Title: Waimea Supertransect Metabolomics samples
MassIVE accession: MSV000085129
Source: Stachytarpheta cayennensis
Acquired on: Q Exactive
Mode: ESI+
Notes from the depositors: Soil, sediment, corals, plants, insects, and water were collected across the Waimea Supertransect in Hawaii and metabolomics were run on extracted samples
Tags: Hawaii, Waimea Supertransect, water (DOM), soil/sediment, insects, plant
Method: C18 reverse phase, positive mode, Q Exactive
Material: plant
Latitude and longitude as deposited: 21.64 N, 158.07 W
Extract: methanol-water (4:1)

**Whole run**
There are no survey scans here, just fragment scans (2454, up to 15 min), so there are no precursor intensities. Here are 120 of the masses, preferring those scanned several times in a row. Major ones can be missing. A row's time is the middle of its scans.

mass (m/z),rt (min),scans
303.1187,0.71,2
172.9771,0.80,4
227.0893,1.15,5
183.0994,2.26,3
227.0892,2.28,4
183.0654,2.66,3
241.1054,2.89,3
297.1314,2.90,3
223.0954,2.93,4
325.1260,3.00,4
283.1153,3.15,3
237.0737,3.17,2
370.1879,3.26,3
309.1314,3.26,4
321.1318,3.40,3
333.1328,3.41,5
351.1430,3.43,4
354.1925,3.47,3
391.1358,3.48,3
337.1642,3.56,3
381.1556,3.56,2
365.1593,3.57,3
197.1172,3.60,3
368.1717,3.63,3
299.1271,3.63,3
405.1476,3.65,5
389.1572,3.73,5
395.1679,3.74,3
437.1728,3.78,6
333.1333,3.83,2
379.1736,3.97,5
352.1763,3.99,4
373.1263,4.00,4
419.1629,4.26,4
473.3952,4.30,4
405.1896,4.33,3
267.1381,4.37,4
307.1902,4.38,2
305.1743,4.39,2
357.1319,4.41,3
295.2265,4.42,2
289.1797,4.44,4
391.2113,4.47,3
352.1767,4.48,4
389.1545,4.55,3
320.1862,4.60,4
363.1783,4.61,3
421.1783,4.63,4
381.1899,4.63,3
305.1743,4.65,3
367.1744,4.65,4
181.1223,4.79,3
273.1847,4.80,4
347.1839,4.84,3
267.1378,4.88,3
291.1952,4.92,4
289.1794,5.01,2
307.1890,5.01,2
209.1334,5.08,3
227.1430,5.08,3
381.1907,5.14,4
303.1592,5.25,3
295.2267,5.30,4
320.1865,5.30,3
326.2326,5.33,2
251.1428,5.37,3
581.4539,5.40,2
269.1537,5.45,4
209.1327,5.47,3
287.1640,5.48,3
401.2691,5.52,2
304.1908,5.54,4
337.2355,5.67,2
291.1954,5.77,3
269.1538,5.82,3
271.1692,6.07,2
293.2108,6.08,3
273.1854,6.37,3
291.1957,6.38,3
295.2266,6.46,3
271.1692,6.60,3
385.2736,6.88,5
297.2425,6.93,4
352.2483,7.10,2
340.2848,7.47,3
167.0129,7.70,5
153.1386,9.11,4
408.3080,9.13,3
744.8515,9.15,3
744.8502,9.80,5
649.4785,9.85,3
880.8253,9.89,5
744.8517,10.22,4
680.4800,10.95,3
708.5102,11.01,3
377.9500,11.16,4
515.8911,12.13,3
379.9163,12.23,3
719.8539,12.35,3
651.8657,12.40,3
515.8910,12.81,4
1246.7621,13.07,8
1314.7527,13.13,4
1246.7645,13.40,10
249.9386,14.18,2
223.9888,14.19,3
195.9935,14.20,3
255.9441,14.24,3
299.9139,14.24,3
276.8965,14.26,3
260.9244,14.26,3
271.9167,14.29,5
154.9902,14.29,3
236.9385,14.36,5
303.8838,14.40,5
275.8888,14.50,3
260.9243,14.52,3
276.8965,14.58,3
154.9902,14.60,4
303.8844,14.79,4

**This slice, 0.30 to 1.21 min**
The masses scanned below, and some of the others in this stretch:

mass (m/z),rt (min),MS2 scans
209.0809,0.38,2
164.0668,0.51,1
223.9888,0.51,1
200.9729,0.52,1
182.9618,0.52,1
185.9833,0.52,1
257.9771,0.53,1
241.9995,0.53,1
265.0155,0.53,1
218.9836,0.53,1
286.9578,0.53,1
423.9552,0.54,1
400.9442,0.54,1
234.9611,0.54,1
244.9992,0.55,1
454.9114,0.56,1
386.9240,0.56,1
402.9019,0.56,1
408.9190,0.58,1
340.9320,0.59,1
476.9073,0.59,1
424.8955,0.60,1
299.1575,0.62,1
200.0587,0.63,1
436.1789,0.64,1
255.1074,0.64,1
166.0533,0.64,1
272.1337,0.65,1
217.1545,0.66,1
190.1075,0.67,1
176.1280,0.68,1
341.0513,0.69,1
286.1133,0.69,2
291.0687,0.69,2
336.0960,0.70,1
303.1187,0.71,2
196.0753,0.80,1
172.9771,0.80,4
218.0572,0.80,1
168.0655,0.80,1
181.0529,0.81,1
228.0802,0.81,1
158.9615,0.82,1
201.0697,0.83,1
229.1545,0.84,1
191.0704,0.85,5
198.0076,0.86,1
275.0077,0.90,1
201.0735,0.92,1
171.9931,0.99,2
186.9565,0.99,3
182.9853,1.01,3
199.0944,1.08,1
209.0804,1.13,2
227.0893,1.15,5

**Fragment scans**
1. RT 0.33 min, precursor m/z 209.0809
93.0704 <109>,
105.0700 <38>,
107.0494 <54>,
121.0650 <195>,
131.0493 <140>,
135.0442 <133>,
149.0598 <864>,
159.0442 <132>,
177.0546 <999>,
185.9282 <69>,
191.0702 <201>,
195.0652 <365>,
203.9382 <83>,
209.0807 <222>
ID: Ion formula C11H13O4+; adduct and structure open.
Peak formulas, by exact mass: 93.0704: C7H9+; 107.0494: C7H7O+; 121.0650: C8H9O+ (C3H4O3 lost); 131.0493: C9H7O+ (C2H6O3 lost); 135.0442: C8H7O2+ (C3H6O2 lost); 149.0598: C9H9O2+ (C2H4O2 lost); 159.0442: C10H7O2+; 177.0546: C10H9O3+ (CH4O lost); 191.0702: C11H11O3+ (H2O lost); 195.0652: C10H11O4+ (CH2 lost); 209.0807: precursor

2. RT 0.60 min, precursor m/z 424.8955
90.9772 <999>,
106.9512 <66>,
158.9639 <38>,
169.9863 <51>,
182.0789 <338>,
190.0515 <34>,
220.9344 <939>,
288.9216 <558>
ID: Reads as inorganic or metal-containing ion. A better scan would help confirm this.

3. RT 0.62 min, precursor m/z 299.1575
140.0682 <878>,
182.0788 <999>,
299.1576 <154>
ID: Tentative composition C12H24N2NaO5+. Class: Carboxylic acids and derivatives.
Peak formulas, by exact mass: 140.0682: C5H11NNaO2+; 182.0788: C7H13NNaO3+; 299.1576: precursor
Ranked candidates for C12H24N2O5 [M+Na]+: COCCOCCCNC(=O)N(C)CCCC(=O)O, p=13%; not listed, p=87%

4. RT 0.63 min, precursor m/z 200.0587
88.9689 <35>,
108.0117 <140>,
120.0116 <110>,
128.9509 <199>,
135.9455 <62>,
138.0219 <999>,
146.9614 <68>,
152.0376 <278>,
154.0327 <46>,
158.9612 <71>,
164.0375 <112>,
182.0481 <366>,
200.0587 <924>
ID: Likely formula C5H13NO5S ([M+H]+, ion C5H14NO5S+). Class: Organic sulfonic acids and derivatives.
Peak formulas, by exact mass: 108.0117: C2H6NO2S+ (C3H8O3 lost); 120.0116: C3H6NO2S+; 138.0219: C3H8NO3S+ (C2H6O2 lost); 152.0376: C4H10NO3S+ (CH4O2 lost); 164.0375: C5H10NO3S+ (2 H2O lost); 182.0481: C5H12NO4S+ (H2O lost); 200.0587: precursor
Ranked candidates for C5H13NO5S [M+H]+: 2-[[(2R)-1,1-dihydroxypropan-2-yl]amino]ethanesulfonic acid, CC(NCCS(=O)(=O)O)C(O)O, p=12%; 2-(2,3-dihydroxypropylamino)ethanesulfonic acid, O=S(=O)(O)CCNCC(O)CO, p=3%; not listed, p=85%

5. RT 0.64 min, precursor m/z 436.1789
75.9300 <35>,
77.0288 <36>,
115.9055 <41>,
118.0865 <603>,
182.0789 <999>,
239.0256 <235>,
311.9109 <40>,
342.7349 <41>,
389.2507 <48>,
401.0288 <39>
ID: By mass alone: 118.0865 C5H12NO2+. Candidate ion formulas, none certain: C22H30NO6S+ 0.58. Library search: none.

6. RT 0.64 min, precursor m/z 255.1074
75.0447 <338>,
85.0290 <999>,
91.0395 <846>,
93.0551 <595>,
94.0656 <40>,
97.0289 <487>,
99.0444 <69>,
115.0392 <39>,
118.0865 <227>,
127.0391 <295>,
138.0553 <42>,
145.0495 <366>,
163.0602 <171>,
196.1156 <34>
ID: Tentatively OCC(O)COC1OC(CO)C(O)C(O)C1O or a related isomer (C9H18O8, [M+H]+).
Peak formulas, by exact mass: 75.0447: C3H7O2+; 85.0290: C4H5O2+; 91.0395: C3H7O3+; 93.0551: C3H9O3+; 97.0289: C5H5O2+; 99.0444: C5H7O2+; 127.0391: C6H7O3+; 145.0495: C6H9O4+; 163.0602: C6H11O5+ (C3H8O3 lost)

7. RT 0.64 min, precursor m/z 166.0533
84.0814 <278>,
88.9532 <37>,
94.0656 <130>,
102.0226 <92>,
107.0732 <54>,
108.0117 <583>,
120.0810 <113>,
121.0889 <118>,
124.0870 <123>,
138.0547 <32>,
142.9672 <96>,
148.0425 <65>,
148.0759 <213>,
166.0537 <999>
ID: Likely formula C5H11NO3S ([M+H]+, ion C5H12NO3S+). Class: Organic sulfonic acids and derivatives.
Peak formulas, by exact mass: 84.0814: C5H10N+ (H2O3S lost); 108.0117: C2H6NO2S+ (C3H6O lost); 148.0425: C5H10NO2S+ (H2O lost); 166.0537: precursor
Ranked candidates: 2-(1-hydroxypropan-2-ylamino)ethanesulfonic acid, CC(CO)NCCS(=O)(=O)O as [M+H-H2O]+, p=18%; 2-(prop-2-enylamino)ethanesulfonic acid, C=CCNCCS(=O)(=O)O as [M+H]+, p=15%; not listed, p=67%

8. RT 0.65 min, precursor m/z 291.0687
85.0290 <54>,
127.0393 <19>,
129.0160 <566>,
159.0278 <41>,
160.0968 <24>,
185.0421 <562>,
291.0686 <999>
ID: Likely formula C9H16O9 ([M+Na]+, ion C9H16NaO9+).
Peak formulas, by exact mass: 85.0290: C4H5O2+; 129.0160: C3H6NaO4+; 185.0421: C6H10NaO5+; 291.0686: precursor
Ranked candidates for C9H16O9 [M+Na]+: 2-(beta-mannosyl)-glyceric acid, O=C(O)C(CO)OC1OC(CO)C(O)C(O)C1O, p=16%; beta-mannosylglycerate, O=C(OC1OC(CO)C(O)C(O)C1O)C(O)CO, p=4%; not listed, p=80%

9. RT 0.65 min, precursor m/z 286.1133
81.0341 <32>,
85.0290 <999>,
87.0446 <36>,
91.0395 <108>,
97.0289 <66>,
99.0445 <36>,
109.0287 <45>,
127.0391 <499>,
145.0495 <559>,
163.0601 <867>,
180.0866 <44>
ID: Appears at about the same time as scan 8, and together they fit one molecule, C9H16O9, as [M+Na]+ there and [M+NH4]+ here. That would make the ion C9H20NO9+.
Peak formulas, by exact mass: 85.0290: C4H5O2+; 91.0395: C3H7O3+; 97.0289: C5H5O2+; 109.0287: C6H5O2+; 127.0391: C6H7O3+; 145.0495: C6H9O4+; 163.0601: C6H11O5+; 180.0866: C6H14NO5+

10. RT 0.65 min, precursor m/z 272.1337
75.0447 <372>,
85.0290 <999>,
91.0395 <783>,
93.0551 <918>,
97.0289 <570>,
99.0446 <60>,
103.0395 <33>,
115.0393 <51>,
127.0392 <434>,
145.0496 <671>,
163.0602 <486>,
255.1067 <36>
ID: Comes out with scan 6, and together they fit one molecule, C9H18O8, as [M+H]+ there and [M+NH4]+ here. From this scan alone: Tentatively 2-(alpha-galactosyl)glycerol, OCC(CO)OC1OC(CO)C(O)C(O)C1O or a related isomer (C9H18O8, [M+NH4]+). Class: Glycerolipids.
Peak formulas, by exact mass: 75.0447: C3H7O2+; 85.0290: C4H5O2+; 91.0395: C3H7O3+; 93.0551: C3H9O3+; 97.0289: C5H5O2+; 99.0446: C5H7O2+; 115.0393: C5H7O3+; 127.0392: C6H7O3+; 145.0496: C6H9O4+; 163.0602: C6H11O5+

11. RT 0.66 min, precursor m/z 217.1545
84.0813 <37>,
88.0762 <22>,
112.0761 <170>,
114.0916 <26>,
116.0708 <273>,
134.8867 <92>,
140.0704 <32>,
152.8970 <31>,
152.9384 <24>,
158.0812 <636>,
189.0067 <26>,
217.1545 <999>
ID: Ion formula C10H21N2O3+; adduct and structure open. Class: Carboxylic acids and derivatives.
Peak formulas, by exact mass: 84.0813: C5H10N+; 112.0761: C6H10NO+; 114.0916: C6H12NO+; 116.0708: C5H10NO2+; 140.0704: C7H10NO2+; 158.0812: C7H12NO3+ (C3H9N lost); 217.1545: precursor

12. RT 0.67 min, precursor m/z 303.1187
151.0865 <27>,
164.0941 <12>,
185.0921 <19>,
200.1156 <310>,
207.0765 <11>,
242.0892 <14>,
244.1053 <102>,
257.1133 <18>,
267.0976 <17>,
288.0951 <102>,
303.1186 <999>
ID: Likely formula C12H18N2O7 ([M+H]+, ion C12H19N2O7+). Class: Carboxylic acids and derivatives.
Peak formulas, by exact mass: 151.0865: C8H11N2O+; 185.0921: C8H13N2O3+; 244.1053: C10H16N2O5+•; 257.1133: C11H17N2O5+ (CH2O2 lost); 267.0976: C12H15N2O5+ (2 H2O lost); 288.0951: C11H16N2O7+•; 303.1186: precursor
Ranked candidates for C12H18N2O7 [M+H]+: Mycosporine-2-glycine, COC1=C(NCC(=O)O)CC(O)(CO)CC1=NCC(=O)O, p=35%; CNC1=C(OC)C(=NC(C(=O)O)C(=O)O)CC(O)(CO)C1 (in silico), p=5%; CCN=C1CC(O)(C(=O)O)C(O)C(NCC(=O)O)=C1OC (in silico), p=3%; not listed, p=57%

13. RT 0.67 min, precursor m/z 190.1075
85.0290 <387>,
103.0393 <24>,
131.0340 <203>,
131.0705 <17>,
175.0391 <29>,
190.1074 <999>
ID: Ion formula C8H16NO4+; adduct and structure open.
Peak formulas, by exact mass: 85.0290: C4H5O2+; 103.0393: C4H7O3+ (C4H9NO lost); 131.0340: C5H7O4+ (C3H9N lost); 131.0705: C6H11O3+ (C2H5NO lost); 190.1074: precursor

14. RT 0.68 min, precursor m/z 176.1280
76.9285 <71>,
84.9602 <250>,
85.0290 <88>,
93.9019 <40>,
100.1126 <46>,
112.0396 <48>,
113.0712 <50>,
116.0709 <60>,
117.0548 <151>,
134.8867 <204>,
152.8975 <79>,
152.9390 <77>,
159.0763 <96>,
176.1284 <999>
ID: Tentative composition C8H18NO3+.

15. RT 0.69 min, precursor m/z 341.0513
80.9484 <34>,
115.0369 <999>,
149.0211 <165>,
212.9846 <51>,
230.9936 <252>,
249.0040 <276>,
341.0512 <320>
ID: [M+Na]+ of C9H18O10S; probably O=S(=O)(O)CC1OC(OCC(O)CO)C(O)C(O)C1O or a near isomer. Class: Glycerolipids.
Peak formulas, by exact mass: 115.0369: C3H8NaO3+; 249.0040: C6H10NaO7S+ (C3H8O3 lost); 341.0512: precursor

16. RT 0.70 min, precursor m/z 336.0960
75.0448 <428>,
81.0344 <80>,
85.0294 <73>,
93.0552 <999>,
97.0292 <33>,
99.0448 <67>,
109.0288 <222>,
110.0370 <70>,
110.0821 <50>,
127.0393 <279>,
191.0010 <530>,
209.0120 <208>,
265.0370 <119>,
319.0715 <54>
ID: Comes out with scan 15, and the two masses fit one molecule, C9H18O10S, as [M+Na]+ there and [M+NH4]+ here. Tentatively O=S(=O)(O)CC1OC(OCC(O)CO)C(O)C(O)C1O or a related isomer (C9H18O10S, [M+NH4]+). Class: Glycerolipids.
Peak formulas, by exact mass: 75.0448: C3H7O2+; 81.0344: C5H5O+; 85.0294: C4H5O2+; 93.0552: C3H9O3+; 99.0448: C5H7O2+; 109.0288: C6H5O2+; 127.0393: C6H7O3+; 191.0010: C6H7O5S+; 209.0120: C6H9O6S+; 265.0370: C9H13O7S+; 319.0715: C9H19O10S+ (NH3 lost)

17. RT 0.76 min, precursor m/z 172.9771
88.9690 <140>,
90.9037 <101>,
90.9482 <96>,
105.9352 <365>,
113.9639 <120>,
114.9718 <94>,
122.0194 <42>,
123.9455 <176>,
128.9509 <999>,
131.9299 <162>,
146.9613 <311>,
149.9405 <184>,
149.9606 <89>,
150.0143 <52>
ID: Reads as inorganic or metal-containing ion.

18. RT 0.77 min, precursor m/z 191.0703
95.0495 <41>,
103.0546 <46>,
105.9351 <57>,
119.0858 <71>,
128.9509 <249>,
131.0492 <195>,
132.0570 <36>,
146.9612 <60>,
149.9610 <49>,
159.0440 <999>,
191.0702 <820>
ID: Ion formula C11H11O3+; adduct and structure open.
Peak formulas, by exact mass: 95.0495: C6H7O+ (C5H4O2 lost); 103.0546: C8H7+ (C3H4O3 lost); 119.0858: C9H11+ (C2O3 lost); 131.0492: C9H7O+ (C2H4O2 lost); 159.0440: C10H7O2+ (CH4O lost); 191.0702: precursor

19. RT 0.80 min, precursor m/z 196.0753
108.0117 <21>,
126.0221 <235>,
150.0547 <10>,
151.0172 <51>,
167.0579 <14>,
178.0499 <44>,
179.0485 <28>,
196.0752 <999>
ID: Likely formula C5H13N3O3S ([M+H]+, ion C5H14N3O3S+). Class: Organic sulfonic acids and derivatives.
Peak formulas, by exact mass: 108.0117: C2H6NO2S+ (C3H8N2O lost); 126.0221: C2H8NO3S+ (C3H6N2 lost); 151.0172: C3H7N2O3S+ (C2H7N lost); 179.0485: C5H11N2O3S+ (NH3 lost); 196.0752: precursor
Ranked candidates for C5H13N3O3S [M+H]+: 2-[(N,N-dimethylcarbamimidoyl)amino]ethanesulfonic acid, CN(C)C(=N)NCCS(=O)(=O)O, p=26%; CCN=C(N)NCCS(=O)(=O)O (in silico), p=13%; not listed, p=61%

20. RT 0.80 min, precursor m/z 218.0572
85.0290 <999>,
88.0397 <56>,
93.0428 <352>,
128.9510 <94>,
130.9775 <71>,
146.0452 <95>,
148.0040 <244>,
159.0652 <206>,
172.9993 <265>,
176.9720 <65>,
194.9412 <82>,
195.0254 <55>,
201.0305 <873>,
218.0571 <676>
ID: Comes out with scan 19, and together they fit one molecule, C5H13N3O3S, as [M+H]+ there and [M+Na]+ here. That would make the ion C5H13N3NaO3S+.
Peak formulas, by exact mass: 85.0290: C4H5O2+; 88.0397: C3H6NO2+; 93.0428: C3H6N2Na+; 130.9775: C2H4NaO3S+ (C3H9N3 lost); 148.0040: C2H7NNaO3S+ (C3H6N2 lost); 172.9993: C3H6N2NaO3S+ (C2H7N lost); 201.0305: C5H10N2NaO3S+ (NH3 lost); 218.0571: precursor

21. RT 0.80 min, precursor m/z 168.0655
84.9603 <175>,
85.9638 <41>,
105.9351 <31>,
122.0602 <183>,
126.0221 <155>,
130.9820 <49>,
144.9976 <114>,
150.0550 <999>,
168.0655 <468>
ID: Likely formula C8H9NO3 ([M+H]+, ion C8H10NO3+). A better scan would help confirm this.
Peak formulas, by exact mass: 122.0602: C7H8NO+ (CH2O2 lost); 150.0550: C8H8NO2+ (H2O lost); 168.0655: precursor

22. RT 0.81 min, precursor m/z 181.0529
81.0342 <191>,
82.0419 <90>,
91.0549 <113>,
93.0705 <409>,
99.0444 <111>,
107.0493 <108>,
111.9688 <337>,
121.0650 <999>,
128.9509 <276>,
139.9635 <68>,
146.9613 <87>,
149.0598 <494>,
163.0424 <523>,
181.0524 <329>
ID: Tentative composition C6H13O4S+. This spectrum alone may not be enough to confirm it. Much of the strong signal is not assigned to this ion.

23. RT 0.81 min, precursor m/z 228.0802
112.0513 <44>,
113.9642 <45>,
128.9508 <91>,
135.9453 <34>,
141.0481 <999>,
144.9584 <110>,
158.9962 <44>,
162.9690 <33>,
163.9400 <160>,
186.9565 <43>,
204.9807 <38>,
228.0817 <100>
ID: Candidate ion formulas, none certain: C9H14N3O2S+ 0.12. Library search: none.

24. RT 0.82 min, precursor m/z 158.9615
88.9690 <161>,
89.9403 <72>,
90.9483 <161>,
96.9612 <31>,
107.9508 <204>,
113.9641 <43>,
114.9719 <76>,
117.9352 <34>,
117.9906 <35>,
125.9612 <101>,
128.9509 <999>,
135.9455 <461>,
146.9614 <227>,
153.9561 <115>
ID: Reads as salt cluster ion.

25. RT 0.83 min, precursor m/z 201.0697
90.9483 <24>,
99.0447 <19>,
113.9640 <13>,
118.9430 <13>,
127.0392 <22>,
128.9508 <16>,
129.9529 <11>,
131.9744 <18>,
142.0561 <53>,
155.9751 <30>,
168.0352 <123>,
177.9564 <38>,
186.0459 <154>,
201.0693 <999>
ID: Likely formula C8H12N2O2S ([M+H]+, ion C8H13N2O2S+). A better scan would help confirm this.
Peak formulas, by exact mass: 99.0447: C5H7O2+; 113.9640: C3NO2S+ (C5H13N lost); 168.0352: C7H8N2OS+•; 186.0459: C7H10N2O2S+•; 201.0693: precursor

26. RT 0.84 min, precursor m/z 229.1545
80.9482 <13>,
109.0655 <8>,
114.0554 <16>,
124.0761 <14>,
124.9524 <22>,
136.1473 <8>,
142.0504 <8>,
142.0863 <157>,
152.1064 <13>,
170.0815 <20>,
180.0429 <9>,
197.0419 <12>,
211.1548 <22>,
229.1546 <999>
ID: Tentatively Tmap, CC(C(=O)N1CCCC1C(=O)[O-])[N+](C)(C)C (C11H20N2O3, [M+H]+).
Peak formulas, by exact mass: 109.0655: C7H9O+; 114.0554: C5H8NO2+; 124.0761: C7H10NO+; 142.0504: C6H8NO3+ (C5H13N lost); 142.0863: C7H12NO2+ (C4H9NO lost); 152.1064: C9H14NO+ (C2H7NO2 lost); 170.0815: C8H12NO3+ (C3H9N lost); 229.1546: precursor
Ranked candidates for C11H20N2O3 [M+H]+: Tmap, CC(C(=O)N1CCCC1C(=O)[O-])[N+](C)(C)C, p=67%; not listed, p=33%

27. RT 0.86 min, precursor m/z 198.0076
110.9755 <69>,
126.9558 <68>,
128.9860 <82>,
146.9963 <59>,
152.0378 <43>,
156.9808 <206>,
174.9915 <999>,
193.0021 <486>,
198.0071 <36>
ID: Reads as metal adduct ion.

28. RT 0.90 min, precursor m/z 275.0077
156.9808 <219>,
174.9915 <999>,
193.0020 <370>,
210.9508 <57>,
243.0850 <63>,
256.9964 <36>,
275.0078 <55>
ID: Reads as metal adduct ion.

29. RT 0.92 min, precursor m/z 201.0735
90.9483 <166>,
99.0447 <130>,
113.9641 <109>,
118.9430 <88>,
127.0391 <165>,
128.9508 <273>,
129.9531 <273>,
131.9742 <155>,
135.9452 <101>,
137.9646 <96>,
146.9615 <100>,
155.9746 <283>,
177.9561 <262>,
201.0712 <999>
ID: Reads as inorganic or metal-containing ion. A better scan would help confirm this.

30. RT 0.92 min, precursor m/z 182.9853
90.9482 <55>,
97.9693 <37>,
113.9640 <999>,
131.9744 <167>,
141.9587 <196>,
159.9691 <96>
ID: Reads as inorganic or metal-containing ion.

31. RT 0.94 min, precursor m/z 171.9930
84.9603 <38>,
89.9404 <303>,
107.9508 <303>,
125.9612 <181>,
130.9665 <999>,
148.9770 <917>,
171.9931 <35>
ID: Reads as inorganic or metal-containing ion.

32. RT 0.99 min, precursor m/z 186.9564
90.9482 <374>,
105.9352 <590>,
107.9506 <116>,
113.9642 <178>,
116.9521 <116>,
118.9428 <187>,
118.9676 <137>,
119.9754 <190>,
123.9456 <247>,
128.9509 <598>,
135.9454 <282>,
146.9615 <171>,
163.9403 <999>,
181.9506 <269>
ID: Reads as inorganic or metal-containing ion.

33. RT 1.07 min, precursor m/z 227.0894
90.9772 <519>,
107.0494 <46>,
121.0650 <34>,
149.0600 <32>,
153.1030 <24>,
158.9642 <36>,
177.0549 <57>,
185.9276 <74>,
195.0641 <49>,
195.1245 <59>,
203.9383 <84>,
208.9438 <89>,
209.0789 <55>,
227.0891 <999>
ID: Tentative composition C9H16NaO5+.

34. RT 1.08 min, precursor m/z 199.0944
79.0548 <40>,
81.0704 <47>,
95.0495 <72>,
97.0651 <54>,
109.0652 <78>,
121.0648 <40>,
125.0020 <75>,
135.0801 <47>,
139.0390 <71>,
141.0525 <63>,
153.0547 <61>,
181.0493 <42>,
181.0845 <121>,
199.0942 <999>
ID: Tentative composition C8H16NaO4+. Possibly formed in the source.
Peak formulas, by exact mass: 79.0548: C6H7+; 81.0704: C6H9+; 95.0495: C6H7O+; 97.0651: C6H9O+; 109.0652: C7H9O+; 121.0648: C8H9O+; 141.0525: C5H10NaO3+ (C3H6O lost); 181.0845: C8H14NaO3+ (H2O lost); 199.0942: precursor

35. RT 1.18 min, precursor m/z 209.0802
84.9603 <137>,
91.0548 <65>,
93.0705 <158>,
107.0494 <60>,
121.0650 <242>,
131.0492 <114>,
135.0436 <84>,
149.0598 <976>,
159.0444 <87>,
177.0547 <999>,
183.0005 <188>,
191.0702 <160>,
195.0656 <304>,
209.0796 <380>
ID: Ion formula C11H13O4+; adduct and structure open.
Peak formulas, by exact mass: 91.0548: C7H7+; 93.0705: C7H9+; 107.0494: C7H7O+; 121.0650: C8H9O+ (C3H4O3 lost); 131.0492: C9H7O+ (C2H6O3 lost); 135.0436: C8H7O2+ (C3H6O2 lost); 149.0598: C9H9O2+ (C2H4O2 lost); 159.0444: C10H7O2+; 177.0547: C10H9O3+ (CH4O lost); 191.0702: C11H11O3+ (H2O lost); 195.0656: C10H11O4+ (CH2 lost); 209.0796: precursor

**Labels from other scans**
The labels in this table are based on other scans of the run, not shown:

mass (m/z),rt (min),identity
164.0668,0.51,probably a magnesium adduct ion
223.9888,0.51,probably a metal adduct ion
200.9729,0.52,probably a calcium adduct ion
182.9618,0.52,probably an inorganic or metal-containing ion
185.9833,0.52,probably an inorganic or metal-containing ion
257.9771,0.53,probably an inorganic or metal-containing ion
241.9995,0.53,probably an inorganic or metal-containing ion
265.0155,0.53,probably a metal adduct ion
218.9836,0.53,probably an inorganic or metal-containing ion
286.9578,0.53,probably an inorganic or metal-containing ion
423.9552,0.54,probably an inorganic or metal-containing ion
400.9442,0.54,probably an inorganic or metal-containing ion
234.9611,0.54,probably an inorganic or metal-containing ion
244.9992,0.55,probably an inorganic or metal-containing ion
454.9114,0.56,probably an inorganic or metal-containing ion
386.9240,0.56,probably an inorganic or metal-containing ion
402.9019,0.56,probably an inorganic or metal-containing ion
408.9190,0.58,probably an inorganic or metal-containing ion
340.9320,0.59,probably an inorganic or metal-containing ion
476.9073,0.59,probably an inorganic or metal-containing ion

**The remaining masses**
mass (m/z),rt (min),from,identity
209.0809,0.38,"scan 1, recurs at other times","C11H13O4+ (perhaps background, or a peak's tail)"
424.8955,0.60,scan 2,probably an inorganic or metal-containing ion
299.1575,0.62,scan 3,tentatively C12H24N2NaO5+
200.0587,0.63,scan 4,probably C5H13NO5S [M+H]+
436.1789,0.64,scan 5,unknown
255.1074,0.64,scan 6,"tentatively OCC(O)COC1OC(CO)C(O)C(O)C1O or an isomer, C9H18O8 [M+H]+"
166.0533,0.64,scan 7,probably C5H11NO3S [M+H]+
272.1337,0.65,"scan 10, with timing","tentatively 2-(alpha-galactosyl)glycerol or an isomer, C9H18O8 [M+NH4]+, though it may just be [M+NH4]+ of the molecule that gives 255.1074 (tentatively OCC(O)COC1OC(CO)C(O)C(O)C1O or an isomer)"
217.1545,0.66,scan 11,C10H21N2O3+
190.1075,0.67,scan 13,C8H16NO4+
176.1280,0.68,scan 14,tentatively C8H18NO3+
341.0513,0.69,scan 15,"likely O=S(=O)(O)CC1OC(OCC(O)CO)C(O)C(O)C1O or an isomer, C9H18O10S [M+Na]+"
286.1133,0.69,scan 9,probably C9H16O9 [M+NH4]+
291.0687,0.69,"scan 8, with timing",probably [M+Na]+ of the molecule that gives 286.1133 (C9H16O9)
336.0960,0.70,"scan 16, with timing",probably [M+NH4]+ of the molecule that gives 341.0513 (likely O=S(=O)(O)CC1OC(OCC(O)CO)C(O)C(O)C1O or an isomer)
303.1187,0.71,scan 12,probably C12H18N2O7 [M+H]+
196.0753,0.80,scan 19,probably C5H13N3O3S [M+H]+
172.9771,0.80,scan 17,probably an inorganic or metal-containing ion
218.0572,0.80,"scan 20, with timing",probably [M+Na]+ of the molecule that gives 196.0753 (C5H13N3O3S)
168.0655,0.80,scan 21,probably C8H9NO3 [M+H]+
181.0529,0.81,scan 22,tentatively C6H13O4S+ (the spectrum may be mixed)
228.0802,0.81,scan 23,unknown
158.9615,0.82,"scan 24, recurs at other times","probably a salt cluster ion (perhaps background, or a peak's tail)"
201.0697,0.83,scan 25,probably C8H12N2O2S [M+H]+
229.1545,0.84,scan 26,"tentatively Tmap, C11H20N2O3 [M+H]+"
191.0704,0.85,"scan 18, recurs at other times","C11H11O3+ (perhaps background, or a peak's tail)"
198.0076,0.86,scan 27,probably a metal adduct ion
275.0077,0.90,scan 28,probably a metal adduct ion
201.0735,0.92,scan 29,probably an inorganic or metal-containing ion
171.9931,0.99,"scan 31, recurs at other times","probably an inorganic or metal-containing ion (perhaps background, or a peak's tail)"
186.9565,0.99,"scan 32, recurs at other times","probably an inorganic or metal-containing ion (perhaps background, or a peak's tail)"
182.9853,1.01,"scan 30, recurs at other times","probably an inorganic or metal-containing ion (perhaps background, or a peak's tail)"
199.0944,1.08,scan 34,tentatively C8H16NaO4+
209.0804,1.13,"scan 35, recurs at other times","C11H13O4+ (perhaps background, or a peak's tail)"
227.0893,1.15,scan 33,tentatively C9H16NaO5+

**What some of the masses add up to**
- At 0.69 min, 2 masses probably come from one molecule, likely O=S(=O)(O)CC1OC(OCC(O)CO)C(O)C(O)C1O or an isomer (C9H18O10S): 341.0513 [M+Na]+ and 336.0960 [M+NH4]+.
- At 0.69 min, 2 masses probably come from one molecule, C9H16O9: 286.1133 [M+NH4]+ and 291.0687 [M+Na]+.
- At 0.80 min, 2 masses probably come from one molecule, C5H13N3O3S: 196.0753 [M+H]+ and 218.0572 [M+Na]+.